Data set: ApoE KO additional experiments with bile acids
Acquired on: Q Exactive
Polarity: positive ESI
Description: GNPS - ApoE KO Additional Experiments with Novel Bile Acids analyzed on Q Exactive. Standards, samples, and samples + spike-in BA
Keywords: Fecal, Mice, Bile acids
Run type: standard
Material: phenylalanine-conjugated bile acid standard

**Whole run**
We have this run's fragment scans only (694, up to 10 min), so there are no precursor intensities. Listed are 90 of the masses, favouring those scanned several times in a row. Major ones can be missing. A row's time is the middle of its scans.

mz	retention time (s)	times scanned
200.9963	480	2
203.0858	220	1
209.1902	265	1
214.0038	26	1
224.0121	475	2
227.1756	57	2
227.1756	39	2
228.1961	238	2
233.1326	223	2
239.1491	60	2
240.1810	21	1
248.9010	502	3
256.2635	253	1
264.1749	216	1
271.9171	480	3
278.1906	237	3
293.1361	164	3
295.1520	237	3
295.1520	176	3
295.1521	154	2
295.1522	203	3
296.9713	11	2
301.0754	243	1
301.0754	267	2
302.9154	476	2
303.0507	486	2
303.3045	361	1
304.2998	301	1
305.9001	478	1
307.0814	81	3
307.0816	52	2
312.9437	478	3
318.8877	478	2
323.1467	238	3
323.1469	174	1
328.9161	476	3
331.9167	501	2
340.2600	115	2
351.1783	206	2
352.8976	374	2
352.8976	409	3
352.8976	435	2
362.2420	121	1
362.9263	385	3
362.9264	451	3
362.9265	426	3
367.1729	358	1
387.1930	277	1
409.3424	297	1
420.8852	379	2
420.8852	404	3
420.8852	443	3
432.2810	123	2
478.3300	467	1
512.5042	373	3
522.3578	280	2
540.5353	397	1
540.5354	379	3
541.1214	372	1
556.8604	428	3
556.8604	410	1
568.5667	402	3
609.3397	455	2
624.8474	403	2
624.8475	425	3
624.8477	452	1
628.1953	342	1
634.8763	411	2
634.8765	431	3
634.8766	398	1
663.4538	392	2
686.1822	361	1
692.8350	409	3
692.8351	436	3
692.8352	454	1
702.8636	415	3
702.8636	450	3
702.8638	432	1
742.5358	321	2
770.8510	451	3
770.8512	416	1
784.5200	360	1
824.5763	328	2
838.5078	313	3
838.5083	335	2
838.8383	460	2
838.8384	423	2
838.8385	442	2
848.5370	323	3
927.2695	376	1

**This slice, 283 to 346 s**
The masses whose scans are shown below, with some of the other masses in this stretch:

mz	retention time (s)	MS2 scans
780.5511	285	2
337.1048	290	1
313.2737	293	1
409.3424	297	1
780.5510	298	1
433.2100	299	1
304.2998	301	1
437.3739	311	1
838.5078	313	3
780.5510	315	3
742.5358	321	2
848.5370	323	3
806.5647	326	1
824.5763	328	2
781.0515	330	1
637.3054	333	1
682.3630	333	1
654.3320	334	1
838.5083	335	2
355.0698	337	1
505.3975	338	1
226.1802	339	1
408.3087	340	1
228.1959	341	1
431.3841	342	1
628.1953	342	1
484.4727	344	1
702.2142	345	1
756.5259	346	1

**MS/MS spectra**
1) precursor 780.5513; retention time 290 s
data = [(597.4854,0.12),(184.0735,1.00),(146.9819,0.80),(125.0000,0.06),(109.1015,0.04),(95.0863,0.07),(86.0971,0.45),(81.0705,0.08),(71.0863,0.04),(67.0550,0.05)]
Composition C42H80NNaO8P+; not identified further. Likely class: Glycerophospholipids.
Peaks:
  m/z 67.0550 C5H7+
  m/z 71.0863 C5H11+
  m/z 81.0705 C6H9+
  m/z 86.0971 C5H12N+
  m/z 95.0863 C7H11+
  m/z 109.1015 C8H13+
  m/z 146.9819 C2H5NaO4P+

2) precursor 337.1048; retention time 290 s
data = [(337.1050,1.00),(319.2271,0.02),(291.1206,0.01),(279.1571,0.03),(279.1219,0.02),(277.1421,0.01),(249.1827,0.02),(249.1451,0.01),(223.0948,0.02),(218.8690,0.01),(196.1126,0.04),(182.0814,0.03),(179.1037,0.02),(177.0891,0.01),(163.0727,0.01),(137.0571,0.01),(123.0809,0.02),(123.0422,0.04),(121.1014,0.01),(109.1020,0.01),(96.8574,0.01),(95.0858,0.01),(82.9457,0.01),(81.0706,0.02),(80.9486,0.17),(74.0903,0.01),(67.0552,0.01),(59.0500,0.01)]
Likely formula C18H18O5 ([M+Na]+, ion C18H18NaO5+).

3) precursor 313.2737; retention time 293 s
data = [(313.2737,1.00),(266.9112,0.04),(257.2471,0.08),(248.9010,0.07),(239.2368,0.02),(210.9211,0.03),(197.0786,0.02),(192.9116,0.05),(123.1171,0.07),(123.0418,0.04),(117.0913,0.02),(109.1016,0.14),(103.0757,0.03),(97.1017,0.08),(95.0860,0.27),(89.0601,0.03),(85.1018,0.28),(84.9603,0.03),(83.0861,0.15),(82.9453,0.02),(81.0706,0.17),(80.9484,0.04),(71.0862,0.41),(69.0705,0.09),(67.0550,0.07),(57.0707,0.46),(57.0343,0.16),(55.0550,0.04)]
Probably MG 16:0, C19H38O4, as [M+H-H2O]+.
Peaks:
  m/z 55.0550 C4H7+
  m/z 57.0343 C3H5O+
  m/z 57.0707 C4H9+
  m/z 67.0550 C5H7+
  m/z 69.0705 C5H9+
  m/z 71.0862 C5H11+
  m/z 81.0706 C6H9+
  m/z 83.0861 C6H11+
  m/z 85.1018 C6H13+
  m/z 95.0860 C7H11+
  m/z 97.1017 C7H13+
  m/z 103.0757 C5H11O2+
  m/z 109.1016 C8H13+
  m/z 117.0913 C6H13O2+
  m/z 123.1171 C9H15+
  m/z 239.2368 C16H31O+
  m/z 257.2471 C16H33O2+
  m/z 313.2737 precursor

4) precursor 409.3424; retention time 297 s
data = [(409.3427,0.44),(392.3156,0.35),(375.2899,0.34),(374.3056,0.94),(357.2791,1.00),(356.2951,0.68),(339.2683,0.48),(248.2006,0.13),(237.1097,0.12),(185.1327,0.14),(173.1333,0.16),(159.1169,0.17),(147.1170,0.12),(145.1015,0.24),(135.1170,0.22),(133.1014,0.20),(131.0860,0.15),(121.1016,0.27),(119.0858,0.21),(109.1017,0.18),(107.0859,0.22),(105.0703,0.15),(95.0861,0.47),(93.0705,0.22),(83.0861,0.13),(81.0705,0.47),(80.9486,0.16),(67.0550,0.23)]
Best ion formula, uncertain: C24H45N2O3+.
Peaks:
  m/z 67.0550 C5H7+
  m/z 81.0705 C6H9+
  m/z 83.0861 C6H11+
  m/z 93.0705 C7H9+
  m/z 95.0861 C7H11+
  m/z 105.0703 C8H9+
  m/z 107.0859 C8H11+
  m/z 109.1017 C8H13+
  m/z 119.0858 C9H11+
  m/z 121.1016 C9H13+
  m/z 131.0860 C10H11+
  m/z 133.1014 C10H13+
  m/z 135.1170 C10H15+
  m/z 145.1015 C11H13+
  m/z 147.1170 C11H15+
  m/z 159.1169 C12H15+
  m/z 173.1333 C13H17+
  m/z 185.1327 C14H17+
  m/z 248.2006 C16H26NO+
  m/z 356.2951 C24H38NO+
  m/z 374.3056 C24H40NO2+
  m/z 392.3156 C24H42NO3+
  m/z 409.3427 precursor

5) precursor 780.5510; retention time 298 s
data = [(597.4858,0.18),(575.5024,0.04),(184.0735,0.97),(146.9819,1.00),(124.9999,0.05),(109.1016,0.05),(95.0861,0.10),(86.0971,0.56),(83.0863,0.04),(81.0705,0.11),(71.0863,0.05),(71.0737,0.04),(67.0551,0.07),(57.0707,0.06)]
Composition C42H80NNaO8P+; not identified further. Likely class: Glycerophospholipids.
Peaks:
  m/z 57.0707 C4H9+
  m/z 67.0551 C5H7+
  m/z 71.0863 C5H11+
  m/z 81.0705 C6H9+
  m/z 83.0863 C6H11+
  m/z 86.0971 C5H12N+
  m/z 95.0861 C7H11+
  m/z 109.1016 C8H13+
  m/z 146.9819 C2H5NaO4P+

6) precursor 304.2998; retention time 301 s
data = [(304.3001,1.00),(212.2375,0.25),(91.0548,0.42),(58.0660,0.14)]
Benzododecinium, CCCCCCCCCCCC[N+](C)(C)Cc1ccccc1 or a close isomer (C21H38N, [M]+). Likely class: Benzene and substituted derivatives.
Peaks:
  m/z 58.0660 C3H8N+
  m/z 91.0548 C7H7+
  m/z 212.2375 C14H30N+
  m/z 304.3001 precursor

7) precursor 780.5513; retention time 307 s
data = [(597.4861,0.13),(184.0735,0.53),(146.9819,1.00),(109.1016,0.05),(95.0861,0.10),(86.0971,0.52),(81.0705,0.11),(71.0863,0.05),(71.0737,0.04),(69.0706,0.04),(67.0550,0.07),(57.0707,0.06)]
Likely formula C42H80NO8P ([M+Na]+, ion C42H80NNaO8P+). Likely class: Glycerophospholipids.
Peaks:
  m/z 57.0707 C4H9+
  m/z 67.0550 C5H7+
  m/z 69.0706 C5H9+
  m/z 71.0863 C5H11+
  m/z 81.0705 C6H9+
  m/z 86.0971 C5H12N+
  m/z 95.0861 C7H11+
  m/z 109.1016 C8H13+
  m/z 146.9819 C2H5NaO4P+

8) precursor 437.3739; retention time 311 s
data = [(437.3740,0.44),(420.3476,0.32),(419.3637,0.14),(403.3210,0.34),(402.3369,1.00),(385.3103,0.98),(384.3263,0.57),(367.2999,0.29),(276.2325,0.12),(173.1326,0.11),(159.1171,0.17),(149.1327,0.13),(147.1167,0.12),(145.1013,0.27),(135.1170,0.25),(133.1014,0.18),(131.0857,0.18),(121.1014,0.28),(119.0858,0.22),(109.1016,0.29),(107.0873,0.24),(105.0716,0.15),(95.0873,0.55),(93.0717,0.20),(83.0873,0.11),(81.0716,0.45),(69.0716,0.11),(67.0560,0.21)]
Best ion formula, uncertain: C26H49N2O3+. This scan alone may not settle the call.
Peaks:
  m/z 109.1016 C8H13+
  m/z 119.0858 C9H11+
  m/z 121.1014 C9H13+
  m/z 131.0857 C10H11+
  m/z 133.1014 C10H13+
  m/z 135.1170 C10H15+
  m/z 145.1013 C11H13+
  m/z 147.1167 C11H15+
  m/z 149.1327 C11H17+
  m/z 159.1171 C12H15+
  m/z 173.1326 C13H17+
  m/z 276.2325 C18H30NO+
  m/z 384.3263 C26H42NO+
  m/z 402.3369 C26H44NO2+
  m/z 419.3637 C26H47N2O2+
  m/z 420.3476 C26H46NO3+
  m/z 437.3740 precursor

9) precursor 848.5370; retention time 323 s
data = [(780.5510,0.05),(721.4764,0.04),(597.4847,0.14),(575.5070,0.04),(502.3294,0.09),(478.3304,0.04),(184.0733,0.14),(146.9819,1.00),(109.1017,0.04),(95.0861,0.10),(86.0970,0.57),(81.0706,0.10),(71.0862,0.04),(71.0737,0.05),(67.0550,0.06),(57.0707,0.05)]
By mass alone: 95.0861 C7H11+, 86.0970 C5H12N+, 81.0706 C6H9+, 67.0550 C5H7+.

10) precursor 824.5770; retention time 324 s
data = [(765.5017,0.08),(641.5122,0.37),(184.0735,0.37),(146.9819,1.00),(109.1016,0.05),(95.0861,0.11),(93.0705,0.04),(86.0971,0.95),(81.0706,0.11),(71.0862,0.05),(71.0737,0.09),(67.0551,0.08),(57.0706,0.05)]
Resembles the [M+Na]+ spectrum of PC 34:1 (m/z 782.5670); the precursor differs by +C2H2O. That gives C44H84NO9P ([M+Na]+). The formula is firmer than the structure.
Peaks:
  m/z 71.0862 C5H11+
  m/z 81.0706 C6H9+
  m/z 86.0971 C5H12N+
  m/z 95.0861 C7H11+
  m/z 109.1016 C8H13+
  m/z 146.9819 C2H5NaO4P+

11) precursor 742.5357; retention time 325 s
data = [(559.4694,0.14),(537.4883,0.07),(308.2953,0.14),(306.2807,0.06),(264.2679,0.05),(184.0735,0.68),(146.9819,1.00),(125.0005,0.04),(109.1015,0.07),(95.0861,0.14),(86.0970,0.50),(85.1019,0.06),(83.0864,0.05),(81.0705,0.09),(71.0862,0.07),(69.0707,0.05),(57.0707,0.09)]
Candidate ion formulas, none certain: C39H78NNaO8P+, score 0.37. By mass alone: 109.1015 C8H13+, 95.0861 C7H11+, 86.0970 C5H12N+, 85.1019 C6H13+, 81.0705 C6H9+, 71.0862 C5H11+, 69.0707 C5H9+, 57.0707 C4H9+.

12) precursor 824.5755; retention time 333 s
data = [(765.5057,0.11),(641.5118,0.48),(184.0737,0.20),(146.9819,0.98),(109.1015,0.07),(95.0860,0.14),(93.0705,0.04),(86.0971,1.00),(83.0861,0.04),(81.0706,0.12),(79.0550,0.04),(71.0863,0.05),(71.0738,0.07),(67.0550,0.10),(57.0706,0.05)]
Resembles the [M+Na]+ spectrum of PC 34:1 (m/z 782.5670); the precursor differs by +C2H2O. So [M+Na]+ of C44H84NO9P. The scaffold is a hypothesis.
Peaks:
  m/z 71.0863 C5H11+
  m/z 81.0706 C6H9+
  m/z 83.0861 C6H11+
  m/z 86.0971 C5H12N+
  m/z 93.0705 C7H9+
  m/z 95.0860 C7H11+
  m/z 109.1015 C8H13+
  m/z 146.9819 C2H5NaO4P+
  m/z 765.5057 C41H75NaO9P+

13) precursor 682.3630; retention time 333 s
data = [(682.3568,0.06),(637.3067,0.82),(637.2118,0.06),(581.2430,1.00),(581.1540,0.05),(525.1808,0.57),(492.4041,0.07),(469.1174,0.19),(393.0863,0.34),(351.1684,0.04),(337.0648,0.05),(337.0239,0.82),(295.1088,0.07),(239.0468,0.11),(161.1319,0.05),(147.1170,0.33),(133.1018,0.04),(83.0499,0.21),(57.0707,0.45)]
Candidate ion formulas, none certain: C35H56NO10S+, score 0.44. Precursor loses C2H7N to 637.3067. By mass alone: 147.1170 C11H15+, 83.0499 C5H7O+, 57.0707 C4H9+.

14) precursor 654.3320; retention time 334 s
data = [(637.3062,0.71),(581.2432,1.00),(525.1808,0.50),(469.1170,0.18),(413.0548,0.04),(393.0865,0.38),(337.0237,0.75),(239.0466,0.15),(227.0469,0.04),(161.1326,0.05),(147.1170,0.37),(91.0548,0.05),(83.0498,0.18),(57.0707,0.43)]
[M+NH4]+ of C33H50O8P2; best candidate, uncertain: CC(C)(C)c1ccc(OP2(=O)OCC3(CO2)COP(=O)(Oc2ccc(C(C)(C)C)cc2C(C)(C)C)OC3)c(C(C)(C)C)c1.
Peaks:
  m/z 57.0707 C4H9+
  m/z 83.0498 C5H7O+
  m/z 91.0548 C7H7+
  m/z 147.1170 C11H15+
  m/z 161.1326 C12H17+
  m/z 227.0469 C10H12O4P+
  m/z 239.0466 C11H12O4P+
  m/z 337.0237 C11H15O8P2+
  m/z 393.0865 C15H23O8P2+
  m/z 413.0548 C17H19O8P2+
  m/z 469.1170 C21H27O8P2+
  m/z 525.1808 C25H35O8P2+
  m/z 581.2432 C29H43O8P2+
  m/z 637.3062 C33H51O8P2+
Possible structures for C33H50O8P2 [M+NH4]+ (probability):
  CC(C)(C)c1ccc(OP2(=O)OCC3(CO2)COP(=O)(Oc2ccc(C(C)(C)C)cc2C(C)(C)C)OC3)c(C(C)(C)C)c1 (0.65)
  something else (0.35)

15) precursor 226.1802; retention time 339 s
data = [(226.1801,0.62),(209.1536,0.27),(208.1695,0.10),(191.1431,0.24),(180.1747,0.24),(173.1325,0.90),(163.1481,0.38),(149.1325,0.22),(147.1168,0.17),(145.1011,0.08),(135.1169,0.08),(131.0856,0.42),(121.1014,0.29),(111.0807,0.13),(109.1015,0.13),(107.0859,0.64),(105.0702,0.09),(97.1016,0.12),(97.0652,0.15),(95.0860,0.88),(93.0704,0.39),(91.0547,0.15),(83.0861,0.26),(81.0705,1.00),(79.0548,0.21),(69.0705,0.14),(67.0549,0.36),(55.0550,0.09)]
Composition C13H24NO2+; not identified further.
Peaks:
  m/z 55.0550 C4H7+
  m/z 67.0549 C5H7+
  m/z 69.0705 C5H9+
  m/z 79.0548 C6H7+
  m/z 81.0705 C6H9+
  m/z 83.0861 C6H11+
  m/z 91.0547 C7H7+
  m/z 93.0704 C7H9+
  m/z 95.0860 C7H11+
  m/z 97.0652 C6H9O+
  m/z 97.1016 C7H13+
  m/z 105.0702 C8H9+
  m/z 107.0859 C8H11+
  m/z 109.1015 C8H13+
  m/z 111.0807 C7H11O+
  m/z 121.1014 C9H13+
  m/z 131.0856 C10H11+
  m/z 135.1169 C10H15+
  m/z 145.1011 C11H13+
  m/z 147.1168 C11H15+
  m/z 149.1325 C11H17+
  m/z 163.1481 C12H19+
  m/z 173.1325 C13H17+
  m/z 180.1747 C12H22N+
  m/z 191.1431 C13H19O+
  m/z 208.1695 C13H22NO+
  m/z 209.1536 C13H21O2+
  m/z 226.1801 precursor

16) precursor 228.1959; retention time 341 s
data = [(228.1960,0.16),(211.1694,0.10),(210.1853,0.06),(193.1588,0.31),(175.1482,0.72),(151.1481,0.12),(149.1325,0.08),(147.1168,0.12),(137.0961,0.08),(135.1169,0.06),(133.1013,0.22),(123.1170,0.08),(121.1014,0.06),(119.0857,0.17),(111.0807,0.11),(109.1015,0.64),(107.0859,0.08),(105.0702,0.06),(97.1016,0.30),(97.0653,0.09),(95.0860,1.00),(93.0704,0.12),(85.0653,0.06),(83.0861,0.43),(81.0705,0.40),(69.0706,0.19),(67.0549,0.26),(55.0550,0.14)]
Composition C13H26NO2+; not identified further. Likely class: Fatty Acyls.
Peaks:
  m/z 55.0550 C4H7+
  m/z 67.0549 C5H7+
  m/z 69.0706 C5H9+
  m/z 81.0705 C6H9+
  m/z 83.0861 C6H11+
  m/z 85.0653 C5H9O+
  m/z 93.0704 C7H9+
  m/z 95.0860 C7H11+
  m/z 97.0653 C6H9O+
  m/z 97.1016 C7H13+
  m/z 105.0702 C8H9+
  m/z 107.0859 C8H11+
  m/z 109.1015 C8H13+
  m/z 111.0807 C7H11O+
  m/z 119.0857 C9H11+
  m/z 121.1014 C9H13+
  m/z 123.1170 C9H15+
  m/z 133.1013 C10H13+
  m/z 135.1169 C10H15+
  m/z 147.1168 C11H15+
  m/z 149.1325 C11H17+
  m/z 151.1481 C11H19+
  m/z 175.1482 C13H19+
  m/z 193.1588 C13H21O+
  m/z 210.1853 C13H24NO+
  m/z 211.1694 C13H23O2+
  m/z 228.1960 precursor

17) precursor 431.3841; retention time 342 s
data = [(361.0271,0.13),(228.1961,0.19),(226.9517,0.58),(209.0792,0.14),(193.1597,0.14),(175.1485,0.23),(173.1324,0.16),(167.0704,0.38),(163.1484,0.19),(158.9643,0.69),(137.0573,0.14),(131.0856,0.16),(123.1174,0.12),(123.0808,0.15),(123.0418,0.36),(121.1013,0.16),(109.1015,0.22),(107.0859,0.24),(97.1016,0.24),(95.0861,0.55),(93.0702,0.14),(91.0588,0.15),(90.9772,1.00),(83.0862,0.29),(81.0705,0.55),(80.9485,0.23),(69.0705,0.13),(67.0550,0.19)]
By mass alone: 173.1324 C13H17+, 163.1484 C12H19+, 131.0856 C10H11+, 123.1174 C9H15+, 123.0808 C8H11O+, 121.1013 C9H13+, 109.1015 C8H13+, 107.0859 C8H11+, 97.1016 C7H13+, 95.0861 C7H11+, 93.0702 C7H9+, 83.0862 C6H11+, 81.0705 C6H9+, 69.0705 C5H9+, 67.0550 C5H7+.

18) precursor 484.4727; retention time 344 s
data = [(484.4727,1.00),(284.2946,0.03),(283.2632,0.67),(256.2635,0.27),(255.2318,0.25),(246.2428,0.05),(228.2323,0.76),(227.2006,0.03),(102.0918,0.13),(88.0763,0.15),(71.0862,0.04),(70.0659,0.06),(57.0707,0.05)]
Best ion formula, uncertain: C30H62NO3+.
Peaks:
  m/z 57.0707 C4H9+
  m/z 70.0659 C4H8N+
  m/z 71.0862 C5H11+
  m/z 88.0763 C4H10NO+
  m/z 102.0918 C5H12NO+
  m/z 227.2006 C14H27O2+
  m/z 228.2323 C14H30NO+
  m/z 246.2428 C14H32NO2+
  m/z 255.2318 C16H31O2+
  m/z 256.2635 C16H34NO+
  m/z 283.2632 C18H35O2+
  m/z 284.2946 C18H38NO+
  m/z 484.4727 precursor

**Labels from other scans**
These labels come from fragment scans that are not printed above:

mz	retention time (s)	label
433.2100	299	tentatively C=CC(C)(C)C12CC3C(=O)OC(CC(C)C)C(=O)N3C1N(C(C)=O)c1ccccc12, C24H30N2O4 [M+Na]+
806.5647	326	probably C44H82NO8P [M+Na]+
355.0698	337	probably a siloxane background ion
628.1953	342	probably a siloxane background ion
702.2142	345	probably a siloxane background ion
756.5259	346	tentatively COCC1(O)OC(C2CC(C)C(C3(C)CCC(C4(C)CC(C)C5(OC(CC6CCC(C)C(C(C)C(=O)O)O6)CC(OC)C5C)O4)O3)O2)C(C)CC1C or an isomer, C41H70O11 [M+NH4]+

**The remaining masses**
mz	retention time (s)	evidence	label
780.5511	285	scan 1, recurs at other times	C42H80NNaO8P+ (perhaps background, or a peak's tail)
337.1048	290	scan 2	probably C18H18O5 [M+Na]+
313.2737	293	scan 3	likely MG 16:0, C19H38O4 [M+H-H2O]+
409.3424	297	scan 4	tentatively C24H45N2O3+
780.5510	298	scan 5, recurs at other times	C42H80NNaO8P+ (perhaps background, or a peak's tail)
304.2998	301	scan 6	Benzododecinium or an isomer, C21H38N [M]+, usually a lab contaminant
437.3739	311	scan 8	tentatively C26H49N2O3+
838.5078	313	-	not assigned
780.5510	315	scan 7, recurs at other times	probably C42H80NO8P [M+Na]+ (perhaps background, or a peak's tail)
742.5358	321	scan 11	not assigned
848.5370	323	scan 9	not assigned
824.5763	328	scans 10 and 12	probably C44H84NO9P [M+Na]+
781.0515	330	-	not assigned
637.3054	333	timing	probably [M+H]+ of the molecule that gives 654.3320 (C33H50O8P2), usually a lab contaminant
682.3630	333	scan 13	not assigned
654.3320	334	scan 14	tentatively CC(C)(C)c1ccc(OP2(=O)OCC3(CO2)COP(=O)(Oc2ccc(C(C)(C)C)cc2C(C)(C)C)OC3)c(C(C)(C)C)c1, C33H50O8P2 [M+NH4]+, usually a lab contaminant
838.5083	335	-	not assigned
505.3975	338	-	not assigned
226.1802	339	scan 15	C13H24NO2+
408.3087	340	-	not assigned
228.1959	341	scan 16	C13H26NO2+
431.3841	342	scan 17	not assigned
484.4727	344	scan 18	tentatively C30H62NO3+

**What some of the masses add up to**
- At 334 s, 2 masses probably come from one molecule, tentatively CC(C)(C)c1ccc(OP2(=O)OCC3(CO2)COP(=O)(Oc2ccc(C(C)(C)C)cc2C(C)(C)C)OC3)c(C(C)(C)C)c1 (C33H50O8P2), usually a lab contaminant: 654.3320 [M+NH4]+ and 637.3054 [M+H]+.